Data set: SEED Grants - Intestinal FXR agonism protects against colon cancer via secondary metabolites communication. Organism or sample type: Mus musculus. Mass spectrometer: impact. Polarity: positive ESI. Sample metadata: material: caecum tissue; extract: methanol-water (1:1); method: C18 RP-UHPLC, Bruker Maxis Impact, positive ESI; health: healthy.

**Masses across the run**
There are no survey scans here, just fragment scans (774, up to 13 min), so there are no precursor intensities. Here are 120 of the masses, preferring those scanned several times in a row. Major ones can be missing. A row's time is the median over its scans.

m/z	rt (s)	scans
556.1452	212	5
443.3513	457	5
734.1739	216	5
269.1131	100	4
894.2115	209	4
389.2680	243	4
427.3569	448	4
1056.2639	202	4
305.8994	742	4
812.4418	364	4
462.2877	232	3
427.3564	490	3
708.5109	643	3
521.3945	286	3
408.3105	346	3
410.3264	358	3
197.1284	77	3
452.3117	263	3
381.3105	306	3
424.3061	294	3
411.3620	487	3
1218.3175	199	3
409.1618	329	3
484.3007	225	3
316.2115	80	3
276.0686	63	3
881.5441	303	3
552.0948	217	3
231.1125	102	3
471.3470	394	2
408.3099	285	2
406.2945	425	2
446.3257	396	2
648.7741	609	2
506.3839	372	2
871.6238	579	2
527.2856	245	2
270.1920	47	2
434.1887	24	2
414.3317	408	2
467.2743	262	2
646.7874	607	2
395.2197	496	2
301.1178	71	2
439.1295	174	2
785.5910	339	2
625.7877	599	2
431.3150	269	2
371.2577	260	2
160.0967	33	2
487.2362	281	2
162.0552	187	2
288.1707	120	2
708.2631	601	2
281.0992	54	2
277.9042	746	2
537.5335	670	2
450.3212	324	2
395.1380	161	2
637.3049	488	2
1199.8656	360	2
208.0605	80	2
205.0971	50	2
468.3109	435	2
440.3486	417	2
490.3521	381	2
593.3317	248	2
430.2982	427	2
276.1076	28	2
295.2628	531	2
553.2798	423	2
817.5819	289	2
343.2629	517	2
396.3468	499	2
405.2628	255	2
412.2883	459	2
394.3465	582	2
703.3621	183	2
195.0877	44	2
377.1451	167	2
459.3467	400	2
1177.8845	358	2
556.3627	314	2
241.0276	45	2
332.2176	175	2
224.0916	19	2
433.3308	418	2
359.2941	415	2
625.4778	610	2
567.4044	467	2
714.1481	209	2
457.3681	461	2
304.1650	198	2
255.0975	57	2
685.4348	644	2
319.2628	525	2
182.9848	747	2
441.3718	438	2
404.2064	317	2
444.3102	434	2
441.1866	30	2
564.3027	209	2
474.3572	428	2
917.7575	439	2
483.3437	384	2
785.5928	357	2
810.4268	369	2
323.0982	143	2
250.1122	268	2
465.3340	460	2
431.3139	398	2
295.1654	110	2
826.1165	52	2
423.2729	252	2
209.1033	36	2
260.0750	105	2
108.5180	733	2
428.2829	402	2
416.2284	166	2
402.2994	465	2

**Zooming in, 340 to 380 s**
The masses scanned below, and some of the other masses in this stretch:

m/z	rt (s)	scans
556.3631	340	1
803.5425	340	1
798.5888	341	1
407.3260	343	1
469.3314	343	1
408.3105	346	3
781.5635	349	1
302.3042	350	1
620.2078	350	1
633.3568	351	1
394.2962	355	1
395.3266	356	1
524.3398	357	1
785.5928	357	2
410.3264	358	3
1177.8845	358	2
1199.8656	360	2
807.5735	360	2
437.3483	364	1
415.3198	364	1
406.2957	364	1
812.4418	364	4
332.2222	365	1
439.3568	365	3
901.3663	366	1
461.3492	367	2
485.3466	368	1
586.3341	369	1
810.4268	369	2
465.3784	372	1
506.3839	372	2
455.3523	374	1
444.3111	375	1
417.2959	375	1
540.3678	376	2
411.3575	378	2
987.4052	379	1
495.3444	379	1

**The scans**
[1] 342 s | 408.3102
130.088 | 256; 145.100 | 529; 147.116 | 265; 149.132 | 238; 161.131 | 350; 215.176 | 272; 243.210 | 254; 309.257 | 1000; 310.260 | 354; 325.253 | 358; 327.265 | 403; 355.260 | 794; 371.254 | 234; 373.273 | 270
[M+NH4]+ of C24H38O4; a weak lead is 12-Ketolithocholic acid, CC(CCC(=O)O)C1CCC2C3CCC4CC(O)CCC4(C)C3CC(=O)C12C or something close to it.

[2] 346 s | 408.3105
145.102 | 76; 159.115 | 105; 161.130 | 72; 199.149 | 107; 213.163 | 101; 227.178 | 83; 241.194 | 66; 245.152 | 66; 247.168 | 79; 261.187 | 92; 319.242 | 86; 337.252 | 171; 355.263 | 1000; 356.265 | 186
C24H42NO4+; most likely C24H38O4 as [M+NH4]+. No structure assigned. This scan alone may not settle the call. Estimated probability 0.84.
Peaks:
  145.102 C11H13+
  247.168 C16H23O2+
  319.242 C24H31+
  337.252 C24H33O+
  355.263 C24H35O2+ (loss of 2 H2O + NH3)
Possible structures (probability):
  7alpha-hydroxy-3-oxo-5beta-cholan-24-oate, CC(CCC(=O)O)C1CCC2C3C(O)CC4CC(=O)CCC4(C)C3CCC12C as [M+NH4]+: 0.25
  3a,7k-chenodeoxy-cholic-acid, CC(CCC(=O)O)C1CCC2C3C(=O)CC4CC(O)CCC4(C)C3CCC12C as [M+NH4]+: 0.11
  12alpha-hydroxy-3-oxo-5beta-cholan-24-oate, CC(CCC(=O)O)C1CCC2C3CCC4CC(=O)CCC4(C)C3CC(O)C12C as [M+NH4]+: 0.09
  CC(CCC(=O)O)C1CCC2C3C(O)CC4CC(N)CCC4(C)C3CC(O)C12C as [M+H]+: 0.05
  12-Ketolithocholic acid, CC(CCC(=O)O)C1CCC2C3CCC4CC(O)CCC4(C)C3CC(=O)C12C as [M+NH4]+: 0.03
  other: 0.47

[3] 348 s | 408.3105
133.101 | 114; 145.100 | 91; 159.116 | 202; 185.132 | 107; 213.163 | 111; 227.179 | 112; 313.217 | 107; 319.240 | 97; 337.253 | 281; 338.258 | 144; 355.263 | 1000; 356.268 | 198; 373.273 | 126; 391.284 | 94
[M+NH4]+ of C24H38O4; a weak lead is 7alpha-hydroxy-3-oxo-5beta-cholan-24-oate, CC(CCC(=O)O)C1CCC2C3C(O)CC4CC(=O)CCC4(C)C3CCC12C or something close to it. Estimated probability 0.66. Class: Steroids and steroid derivatives.
Peaks:
  133.101 C10H13+
  159.116 C12H15+
  185.132 C14H17+
  213.163 C16H21+
  337.253 C24H33O+
  355.263 C24H35O2+ (loss of 2 H2O + NH3)
  373.273 C24H37O3+ (loss of H2O + NH3)
  391.284 C24H39O4+ (loss of NH3)

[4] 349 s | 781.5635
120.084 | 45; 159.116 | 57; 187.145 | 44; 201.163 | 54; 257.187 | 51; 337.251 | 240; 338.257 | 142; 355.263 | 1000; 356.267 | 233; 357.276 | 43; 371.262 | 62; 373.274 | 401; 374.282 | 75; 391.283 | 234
Elutes with scan 1, and together they fit one molecule, C24H38O4, as [M+NH4]+ there and [2M+H]+ here. That would make the ion C48H77O8+.
Peaks:
  159.116 C12H15+
  201.163 C15H21+
  355.263 C24H35O2+
  373.274 C24H37O3+
  391.283 C24H39O4+

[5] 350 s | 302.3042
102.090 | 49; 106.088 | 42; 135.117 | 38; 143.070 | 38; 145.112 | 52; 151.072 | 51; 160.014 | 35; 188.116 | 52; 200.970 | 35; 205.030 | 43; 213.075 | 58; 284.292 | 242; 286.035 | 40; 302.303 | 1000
Formula: undetermined. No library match.

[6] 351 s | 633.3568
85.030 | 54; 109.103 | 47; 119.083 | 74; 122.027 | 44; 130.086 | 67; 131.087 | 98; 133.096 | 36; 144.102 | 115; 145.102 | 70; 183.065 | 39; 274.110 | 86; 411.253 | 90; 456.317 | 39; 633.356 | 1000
Low-mass fragments fit 144.102 C7H14NO2+, 130.086 C6H12NO2+. Formula: undetermined. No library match.

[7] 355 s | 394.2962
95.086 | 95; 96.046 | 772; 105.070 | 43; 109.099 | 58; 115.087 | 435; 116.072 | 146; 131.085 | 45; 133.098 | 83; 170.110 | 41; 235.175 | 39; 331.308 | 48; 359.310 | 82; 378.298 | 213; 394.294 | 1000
Ion formula probably C23H40NO4+. This scan alone may not settle the call.

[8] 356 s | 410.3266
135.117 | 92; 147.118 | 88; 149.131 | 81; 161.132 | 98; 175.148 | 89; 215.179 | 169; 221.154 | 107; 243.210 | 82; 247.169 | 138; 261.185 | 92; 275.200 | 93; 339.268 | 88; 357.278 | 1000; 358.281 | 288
Likely Deoxycholic acid, CC(CCC(=O)O)C1CCC2C3CCC4CC(O)CCC4(C)C3CC(O)C12C or a close isomer (C24H40O4, [M+NH4]+). Estimated probability 0.85.
Peaks:
  135.117 C10H15+
  147.118 C11H15+
  161.132 C12H17+
  175.148 C13H19+
  215.179 C16H23+
  221.154 C14H21O2+
  339.268 C24H35O+
  357.278 C24H37O2+ (loss of 2 H2O + NH3)
Possible structures for C24H40O4 [M+NH4]+ (probability):
  Deoxycholic acid, CC(CCC(=O)O)C1CCC2C3CCC4CC(O)CCC4(C)C3CC(O)C12C: 0.41
  Hyodeoxycholic acid, CC(CCC(=O)O)C1CCC2C3CC(O)C4CC(O)CCC4(C)C3CCC12C: 0.08
  ChenoDeoxyCholic acid, CC(CCC(=O)O)C1CCC2C3C(O)CC4CC(O)CCC4(C)C3CCC12C: 0.08
  CC(CCC(=O)O)C1CCC2C3CCC4CC(O)CCC4(C)C3C(O)CC12C: 0.04
  11beta,12beta-Dihydroxy-5beta-cholan-24-oic Acid, CC(CCC(=O)O)C1CCC2C3CCC4CCCCC4(C)C3C(O)C(O)C12C: 0.04
  other: 0.35

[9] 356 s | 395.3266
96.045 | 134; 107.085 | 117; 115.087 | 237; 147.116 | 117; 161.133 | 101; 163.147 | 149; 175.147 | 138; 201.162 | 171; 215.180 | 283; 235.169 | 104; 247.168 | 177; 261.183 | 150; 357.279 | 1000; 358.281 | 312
Ion formula probably C23H43N2O3+. This scan alone may not settle the call.

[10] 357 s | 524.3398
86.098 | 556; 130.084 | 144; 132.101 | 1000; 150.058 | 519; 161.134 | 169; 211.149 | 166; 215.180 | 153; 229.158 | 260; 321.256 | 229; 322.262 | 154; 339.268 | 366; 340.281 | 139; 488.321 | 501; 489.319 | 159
[M+H]+ of C29H49NO5S; a weak lead is Met-CDCA, CSCCC(NC(=O)CCC(C)C1CCC2C3C(O)CC4CC(O)CCC4(C)C3CCC12C)C(=O)O or something close to it.

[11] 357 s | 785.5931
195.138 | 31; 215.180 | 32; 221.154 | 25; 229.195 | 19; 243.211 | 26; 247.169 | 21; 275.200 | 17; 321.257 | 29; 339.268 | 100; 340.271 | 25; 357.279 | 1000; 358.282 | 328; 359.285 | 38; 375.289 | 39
Comes out with scan 8, and together they fit one molecule, C24H40O4, as [M+NH4]+ there and [2M+H]+ here. That would make the ion C48H81O8+.
Peaks:
  339.268 C24H35O+
  357.279 C24H37O2+

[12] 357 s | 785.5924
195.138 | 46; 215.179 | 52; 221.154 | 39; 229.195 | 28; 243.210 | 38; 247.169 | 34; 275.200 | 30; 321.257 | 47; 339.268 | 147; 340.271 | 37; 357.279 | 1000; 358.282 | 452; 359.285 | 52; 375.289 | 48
Comes out with scan 8, and together they fit one molecule, C24H40O4, as [M+NH4]+ there and [2M+H]+ here. That would make the ion C48H81O8+.
Peaks:
  195.138 C12H19O2+
  215.179 C16H23+
  321.257 C24H33+
  339.268 C24H35O+
  357.279 C24H37O2+
  375.289 C24H39O3+

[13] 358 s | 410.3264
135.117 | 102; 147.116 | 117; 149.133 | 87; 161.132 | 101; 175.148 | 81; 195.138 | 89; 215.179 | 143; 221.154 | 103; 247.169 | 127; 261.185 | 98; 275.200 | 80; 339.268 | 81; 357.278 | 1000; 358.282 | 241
Tentative: Deoxycholic acid (C24H40O4, [M+NH4]+), CC(CCC(=O)O)C1CCC2C3CCC4CC(O)CCC4(C)C3CC(O)C12C, or a close isomer. Could also be ChenoDeoxyCholic acid (CC(CCC(=O)O)C1CCC2C3C(O)CC4CC(O)CCC4(C)C3CCC12C).
Peaks:
  135.117 C10H15+
  147.116 C11H15+
  149.133 C11H17+
  161.132 C12H17+
  175.148 C13H19+
  195.138 C12H19O2+
  215.179 C16H23+
  221.154 C14H21O2+
  339.268 C24H35O+
  357.278 C24H37O2+ (loss of 2 H2O + NH3)

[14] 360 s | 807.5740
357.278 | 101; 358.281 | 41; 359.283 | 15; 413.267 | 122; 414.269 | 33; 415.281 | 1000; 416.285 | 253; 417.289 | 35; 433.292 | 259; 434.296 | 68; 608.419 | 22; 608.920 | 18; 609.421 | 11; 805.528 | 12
Elutes with scan 8, and the two masses fit one molecule, C24H40O4, as [M+NH4]+ there and [2M+Na]+ here. The ion is then C48H80NaO8+.
Peaks:
  413.267 C24H38NaO4+
  415.281 C24H40NaO4+
  433.292 C24H42NaO5+

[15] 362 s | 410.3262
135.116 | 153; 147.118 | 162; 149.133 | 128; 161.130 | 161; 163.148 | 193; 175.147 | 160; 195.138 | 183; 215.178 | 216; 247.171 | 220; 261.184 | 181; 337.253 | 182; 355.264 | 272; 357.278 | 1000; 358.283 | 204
Likely Deoxycholic acid, CC(CCC(=O)O)C1CCC2C3CCC4CC(O)CCC4(C)C3CC(O)C12C or a close isomer (C24H40O4, [M+NH4]+). Estimated probability 0.87. Class: Steroids and steroid derivatives.
Peaks:
  147.118 C11H15+
  149.133 C11H17+
  163.148 C12H19+
  195.138 C12H19O2+
  215.178 C16H23+
  357.278 C24H37O2+ (loss of 2 H2O + NH3)
Possible structures for C24H40O4 [M+NH4]+ (probability):
  Deoxycholic acid, CC(CCC(=O)O)C1CCC2C3CCC4CC(O)CCC4(C)C3CC(O)C12C: 0.14
  Hyodeoxycholic acid, CC(CCC(=O)O)C1CCC2C3CC(O)C4CC(O)CCC4(C)C3CCC12C: 0.11
  ChenoDeoxyCholic acid, CC(CCC(=O)O)C1CCC2C3C(O)CC4CC(O)CCC4(C)C3CCC12C: 0.07
  CC1CCC2(C)C(C1)CC(O)C1C3CCC(C(C)CCC(=O)O)C3C(O)CC12: 0.06
  CC(CCC(=O)O)C1CCC2C3CCC4CC(O)CCC4(C)C3C(O)CC12C: 0.04
  other: 0.58

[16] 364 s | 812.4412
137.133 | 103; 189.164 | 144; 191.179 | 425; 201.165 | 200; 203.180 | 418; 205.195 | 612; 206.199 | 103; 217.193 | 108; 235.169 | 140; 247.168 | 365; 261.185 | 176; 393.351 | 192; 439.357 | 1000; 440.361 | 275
C41H66NO15+; most likely C41H62O15 as [M+NH4]+. No structure assigned. Estimated probability 0.92. Class: Prenol lipids.
Peaks:
  137.133 C10H17+
  189.164 C14H21+
  191.179 C14H23+
  203.180 C15H23+
  205.195 C15H25+
  235.169 C15H23O2+
  261.185 C17H25O2+
  393.351 C29H45+
  439.357 C30H47O2+
Possible structures for C41H62O15 [M+NH4]+ (probability):
  Betavulgaroside IV, CC1(C)CCC2(C(=O)O)CCC3(C)C(=CCC4C5(C)CCC(OC6OC(C(=O)O)C(O)C(OC(OCC(=O)O)C(O)C(=O)O)C6O)C(C)(C)C5CCC43C)C2C1: 0.48
  CC1C(OC2OC(C(=O)O)C(O)C(O)C2OC2OC(C(=O)O)C(O)C(O)C2O)CCC2(C)C1CCC1(C)C2CC=C2C3CC(C)(C(=O)O)CCC3(C)CCC21C: 0.09
  other: 0.43

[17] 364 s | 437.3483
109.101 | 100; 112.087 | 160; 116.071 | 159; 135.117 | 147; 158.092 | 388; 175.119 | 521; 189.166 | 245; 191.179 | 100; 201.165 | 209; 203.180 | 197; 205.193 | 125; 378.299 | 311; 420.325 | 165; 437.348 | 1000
Probably FA 18:2 amide of arginine, C24H44N4O3, as [M+H]+. Estimated probability 0.75.
Peaks:
  109.101 C8H13+
  112.087 C5H10N3+
  116.071 C5H10NO2+
  135.117 C10H15+
  158.092 C6H12N3O2+
  175.119 C6H15N4O2+
  191.179 C14H23+
  201.165 C15H21+
  203.180 C15H23+
  378.299 C23H40NO3+ (loss of CH5N3)
  437.348 C24H45N4O3+ precursor

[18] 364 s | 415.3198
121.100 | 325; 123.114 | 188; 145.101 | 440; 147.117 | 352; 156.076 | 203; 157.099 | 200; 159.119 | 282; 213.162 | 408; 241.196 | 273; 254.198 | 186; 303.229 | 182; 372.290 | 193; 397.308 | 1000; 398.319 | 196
Ion formula C27H43O3+; adduct and structure open.

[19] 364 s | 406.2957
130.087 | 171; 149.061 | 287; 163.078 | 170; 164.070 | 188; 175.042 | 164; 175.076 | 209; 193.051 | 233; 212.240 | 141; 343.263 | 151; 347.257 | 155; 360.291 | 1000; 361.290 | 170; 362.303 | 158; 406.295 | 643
C24H40NO4+; most likely C24H39NO4 as [M+H]+. No structure assigned. Estimated probability 0.79.
Peaks:
  130.087 C6H12NO2+
  164.070 C9H10NO2+
  175.076 C11H11O2+
  343.263 C23H35O2+ (loss of CH5NO2)
  347.257 C22H35O3+ (loss of C2H5NO)
  360.291 C23H38NO2+ (loss of CH2O2)
  406.295 C24H40NO4+ precursor

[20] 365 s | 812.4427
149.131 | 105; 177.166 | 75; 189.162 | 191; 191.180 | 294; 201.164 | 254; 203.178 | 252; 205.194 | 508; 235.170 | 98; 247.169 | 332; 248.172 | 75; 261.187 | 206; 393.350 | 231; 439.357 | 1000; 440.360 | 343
C41H66NO15+; most likely C41H62O15 as [M+NH4]+. No structure assigned. Estimated probability 0.92. Class: Prenol lipids.
Peaks:
  191.180 C14H23+
  201.164 C15H21+
  205.194 C15H25+
  247.169 C16H23O2+
  439.357 C30H47O2+
Possible structures for C41H62O15 [M+NH4]+ (probability):
  Betavulgaroside IV, CC1(C)CCC2(C(=O)O)CCC3(C)C(=CCC4C5(C)CCC(OC6OC(C(=O)O)C(O)C(OC(OCC(=O)O)C(O)C(=O)O)C6O)C(C)(C)C5CCC43C)C2C1: 0.48
  CC1C(OC2OC(C(=O)O)C(O)C(O)C2OC2OC(C(=O)O)C(O)C(O)C2O)CCC2(C)C1CCC1(C)C2CC=C2C3CC(C)(C(=O)O)CCC3(C)CCC21C: 0.09
  other: 0.43

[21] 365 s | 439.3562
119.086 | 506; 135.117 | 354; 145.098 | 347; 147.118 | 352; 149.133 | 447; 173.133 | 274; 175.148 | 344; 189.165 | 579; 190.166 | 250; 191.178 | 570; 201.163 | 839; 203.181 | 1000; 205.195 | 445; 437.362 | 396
Formula: undetermined. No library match.

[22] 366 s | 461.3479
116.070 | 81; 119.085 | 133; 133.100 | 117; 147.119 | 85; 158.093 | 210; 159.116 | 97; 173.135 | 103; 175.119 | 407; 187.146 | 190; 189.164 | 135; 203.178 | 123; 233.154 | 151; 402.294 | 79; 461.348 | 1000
Tentatively the lipid FA 20:4 amide of arginine (C26H44N4O3, [M+H]+). Estimated probability 0.60.
Peaks:
  116.070 C5H10NO2+
  119.085 C9H11+
  158.093 C6H12N3O2+
  159.116 C12H15+
  175.119 C6H15N4O2+
  189.164 C14H21+
  233.154 C15H21O2+
  461.348 C26H45N4O3+ precursor

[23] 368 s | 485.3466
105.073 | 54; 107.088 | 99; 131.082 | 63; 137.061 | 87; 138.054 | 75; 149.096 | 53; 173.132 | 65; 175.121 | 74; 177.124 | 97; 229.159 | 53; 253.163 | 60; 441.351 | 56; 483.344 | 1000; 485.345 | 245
Low-mass fragments fit 173.132 C13H17+, 149.096 C10H13O+. Formula: undetermined. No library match.

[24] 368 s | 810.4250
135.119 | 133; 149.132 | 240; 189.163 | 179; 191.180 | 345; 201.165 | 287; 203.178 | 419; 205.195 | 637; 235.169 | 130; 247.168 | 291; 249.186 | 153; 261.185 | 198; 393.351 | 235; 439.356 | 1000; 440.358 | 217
Ion formula probably C41H64NO15+. Estimated probability 0.62.
Peaks:
  149.132 C11H17+
  189.163 C14H21+
  191.180 C14H23+
  205.195 C15H25+
  235.169 C15H23O2+
  247.168 C16H23O2+
  261.185 C17H25O2+
  393.351 C29H45+
  439.356 C30H47O2+
Possible structures for C41H60O15 [M+NH4]+ (probability):
  Betavulgaroside II, CC1(C)CCC2(C(=O)O)CCC3(C)C(=CCC4C5(C)CCC(OC6OC(C(=O)O)C7OC(O)(C(=O)O)C(OCC(=O)O)OC7C6O)C(C)(C)C5CCC43C)C2C1: 0.19
  CC1(C)CCC2(C(=O)OC3OC(C(=O)O)C(O)C(O)C3O)CCC3(C)C(=CCC4C5(C)CCC(OC6OC(C(=O)O)C(=O)OC6O)C(C)(C)C5CCC43C)C2C1 (in silico): 0.03
  other: 0.78

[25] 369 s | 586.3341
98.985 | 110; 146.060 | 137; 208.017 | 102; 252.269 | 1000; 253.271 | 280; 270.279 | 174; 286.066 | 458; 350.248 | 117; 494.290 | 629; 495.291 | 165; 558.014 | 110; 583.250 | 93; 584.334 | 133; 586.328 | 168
Low-mass fragments fit 146.060 C9H8NO+. Formula: undetermined. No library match.

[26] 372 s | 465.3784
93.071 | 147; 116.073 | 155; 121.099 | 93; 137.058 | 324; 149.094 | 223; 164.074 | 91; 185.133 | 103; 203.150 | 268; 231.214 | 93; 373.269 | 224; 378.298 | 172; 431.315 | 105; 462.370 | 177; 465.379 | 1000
Formula: undetermined. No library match.

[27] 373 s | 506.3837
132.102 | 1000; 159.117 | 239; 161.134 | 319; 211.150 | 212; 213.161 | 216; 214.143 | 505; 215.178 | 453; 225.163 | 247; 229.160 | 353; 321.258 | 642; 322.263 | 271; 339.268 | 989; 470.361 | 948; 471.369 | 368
Ion formula probably C30H52NO5+. Another ion of the same compound would help confirm this.

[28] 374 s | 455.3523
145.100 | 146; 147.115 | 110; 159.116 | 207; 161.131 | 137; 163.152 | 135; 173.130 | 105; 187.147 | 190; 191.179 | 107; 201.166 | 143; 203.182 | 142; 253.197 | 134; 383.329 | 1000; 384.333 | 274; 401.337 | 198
Ion formula probably C30H47O3+.

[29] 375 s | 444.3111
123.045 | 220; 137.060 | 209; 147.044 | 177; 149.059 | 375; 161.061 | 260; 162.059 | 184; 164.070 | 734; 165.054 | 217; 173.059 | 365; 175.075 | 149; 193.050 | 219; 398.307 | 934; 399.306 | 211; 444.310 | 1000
C27H42NO4+; most likely C27H41NO4 as [M+H]+. No structure assigned. Estimated probability 0.81.
Peaks:
  137.060 C8H9O2+
  147.044 C9H7O2+
  164.070 C9H10NO2+
  165.054 C9H9O3+
  173.059 C11H9O2+
  175.075 C11H11O2+
  193.050 C10H9O4+
  398.307 C26H40NO2+ (loss of CH2O2)
  444.310 C27H42NO4+ precursor
Possible structures for C27H41NO4 [M+H]+ (probability):
  CCC=CCC=CCC=CCCCCCCCCNC(Cc1ccc(O)c(O)c1)C(=O)O (in silico): 0.19
  other: 0.81

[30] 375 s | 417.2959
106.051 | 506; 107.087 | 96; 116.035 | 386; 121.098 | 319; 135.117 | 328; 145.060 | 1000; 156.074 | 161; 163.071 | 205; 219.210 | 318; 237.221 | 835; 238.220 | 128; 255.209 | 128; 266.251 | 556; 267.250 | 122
C21H41N2O6+; most likely C21H40N2O6 as [M+H]+. No structure assigned. This scan alone may not settle the call. Estimated probability 0.81.
Peaks:
  116.035 C4H6NO3+
  135.117 C10H15+
  145.060 C5H9N2O3+
  163.071 C5H11N2O4+
  219.210 C16H27+
  237.221 C16H29O+
Possible structures for C21H40N2O6 [M+H]+ (probability):
  CCCCCCCCCCCCCC(O)CC(=O)NCC(=O)NC(CO)C(=O)O (in silico): 0.12
  CC(C)CCCCCCCCCCC(O)CC(=O)NCC(=O)NC(CO)C(=O)O (in silico): 0.05
  other: 0.83

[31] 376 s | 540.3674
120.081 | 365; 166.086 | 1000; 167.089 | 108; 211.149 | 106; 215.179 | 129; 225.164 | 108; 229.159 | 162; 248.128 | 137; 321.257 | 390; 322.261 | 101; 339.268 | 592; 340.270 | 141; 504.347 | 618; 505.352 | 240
[M+H]+ of C33H49NO5, probably Phe-DCA, CC(CCC(=O)NC(Cc1ccccc1)C(=O)O)C1CCC2C3CCC4CC(O)CCC4(C)C3CC(O)C12C. Estimated probability 0.73.
Peaks:
  120.081 C8H10N+ phenylalanine immonium
  166.086 C9H12NO2+ (piece *NC(Cc1ccccc1)C(=O)O)
  211.149 C16H19+
  215.179 C16H23+
  225.164 C17H21+
  229.159 C16H21O+
  248.128 C14H18NO3+ (piece *C(C)CCC(=O)NC(Cc1ccccc1)C(=O)O)
  321.257 C24H33+
  339.268 C24H35O+
  504.347 C33H46NO3+ (loss of 2 H2O)
Possible structures for C33H49NO5 [M+H]+ (probability):
  Phe-DCA, CC(CCC(=O)NC(Cc1ccccc1)C(=O)O)C1CCC2C3CCC4CC(O)CCC4(C)C3CC(O)C12C: 0.73
  Phenylalanine conjugated chenodeoxycholic acid, CC(CCC(=O)NC(Cc1ccccc1)C(=O)O)C1CCC2C3C(O)CC4CC(O)CCC4(C)C3CCC12C: 0.04
  other: 0.23

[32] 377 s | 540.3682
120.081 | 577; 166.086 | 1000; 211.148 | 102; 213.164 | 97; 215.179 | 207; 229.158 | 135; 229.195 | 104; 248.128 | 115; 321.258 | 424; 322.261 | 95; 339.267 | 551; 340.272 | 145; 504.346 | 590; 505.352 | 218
Level 2: Phe-DCA | C33H49NO5 | [M+H]+ | CC(CCC(=O)NC(Cc1ccccc1)C(=O)O)C1CCC2C3CCC4CC(O)CCC4(C)C3CC(O)C12C The isomer Phenylalanine conjugated chenodeoxycholic acid (CC(CCC(=O)NC(Cc1ccccc1)C(=O)O)C1CCC2C3C(O)CC4CC(O)CCC4(C)C3CCC12C) fits about as well.
Peaks:
  120.081 C8H10N+
  166.086 C9H12NO2+
  211.148 C16H19+
  213.164 C16H21+
  215.179 C16H23+
  229.158 C16H21O+
  229.195 C17H25+
  248.128 C14H18NO3+
  321.258 C24H33+
  339.267 C24H35O+
  504.346 C33H46NO3+ (loss of 2 H2O)

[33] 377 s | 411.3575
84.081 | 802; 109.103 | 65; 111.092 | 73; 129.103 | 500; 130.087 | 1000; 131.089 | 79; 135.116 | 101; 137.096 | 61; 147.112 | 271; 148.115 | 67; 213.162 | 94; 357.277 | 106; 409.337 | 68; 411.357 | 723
Probably FA 18:1 amide of lysine, C24H46N2O3, as [M+H]+. Estimated probability 0.73.
Peaks:
  84.081 C5H10N+
  111.092 C6H11N2+
  129.103 C6H13N2O+
  130.087 C6H12NO2+
  135.116 C10H15+
  137.096 C9H13O+
  147.112 C6H15N2O2+
  411.357 C24H47N2O3+ precursor

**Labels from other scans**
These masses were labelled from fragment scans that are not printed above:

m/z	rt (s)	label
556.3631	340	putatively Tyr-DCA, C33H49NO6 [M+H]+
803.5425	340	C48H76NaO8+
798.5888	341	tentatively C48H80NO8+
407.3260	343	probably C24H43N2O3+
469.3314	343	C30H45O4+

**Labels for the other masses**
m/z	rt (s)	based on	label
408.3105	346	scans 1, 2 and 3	tentatively 12-Ketolithocholic acid or an isomer, C24H38O4 [M+NH4]+
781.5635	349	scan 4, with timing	probably [2M+H]+ of the molecule that gives 408.3105 (tentatively 12-Ketolithocholic acid or an isomer)
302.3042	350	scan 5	unknown
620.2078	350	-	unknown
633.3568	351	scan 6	unknown
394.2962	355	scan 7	tentatively C23H40NO4+
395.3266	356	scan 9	tentatively C23H43N2O3+
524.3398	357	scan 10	tentatively Met-CDCA or an isomer, C29H49NO5S [M+H]+
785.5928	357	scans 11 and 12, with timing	probably [2M+H]+ of the molecule that gives 410.3264 (likely Deoxycholic acid or an isomer)
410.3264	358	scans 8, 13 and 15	likely Deoxycholic acid or an isomer, C24H40O4 [M+NH4]+
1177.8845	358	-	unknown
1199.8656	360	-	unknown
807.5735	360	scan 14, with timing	probably [2M+Na]+ of the molecule that gives 410.3264 (likely Deoxycholic acid or an isomer)
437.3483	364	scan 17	likely FA 18:2 amide of arginine, C24H44N4O3 [M+H]+
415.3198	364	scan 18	probably C27H43O3+
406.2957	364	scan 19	probably C24H39NO4 [M+H]+
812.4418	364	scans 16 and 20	probably C41H62O15 [M+NH4]+
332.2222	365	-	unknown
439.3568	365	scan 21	unknown
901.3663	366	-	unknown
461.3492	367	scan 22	tentatively FA 20:4 amide of arginine, C26H44N4O3 [M+H]+
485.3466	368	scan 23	unknown
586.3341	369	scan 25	unknown
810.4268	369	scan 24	tentatively C41H64NO15+
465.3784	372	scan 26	unknown
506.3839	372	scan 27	tentatively C30H52NO5+
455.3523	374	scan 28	tentatively C30H47O3+
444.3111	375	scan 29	probably C27H41NO4 [M+H]+
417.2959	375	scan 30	probably C21H40N2O6 [M+H]+
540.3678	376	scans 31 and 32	likely Phe-DCA, C33H49NO5 [M+H]+
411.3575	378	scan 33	likely FA 18:1 amide of lysine, C24H46N2O3 [M+H]+
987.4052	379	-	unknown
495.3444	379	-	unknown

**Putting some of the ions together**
- At 346 s, 2 masses probably come from one molecule, tentatively 12-Ketolithocholic acid or an isomer (C24H38O4): 408.3105 [M+NH4]+ and 781.5635 [2M+H]+.
- At 358 s, 3 masses probably come from one molecule, likely Deoxycholic acid or an isomer (C24H40O4): 410.3264 [M+NH4]+, 785.5928 [2M+H]+ and 807.5735 [2M+Na]+.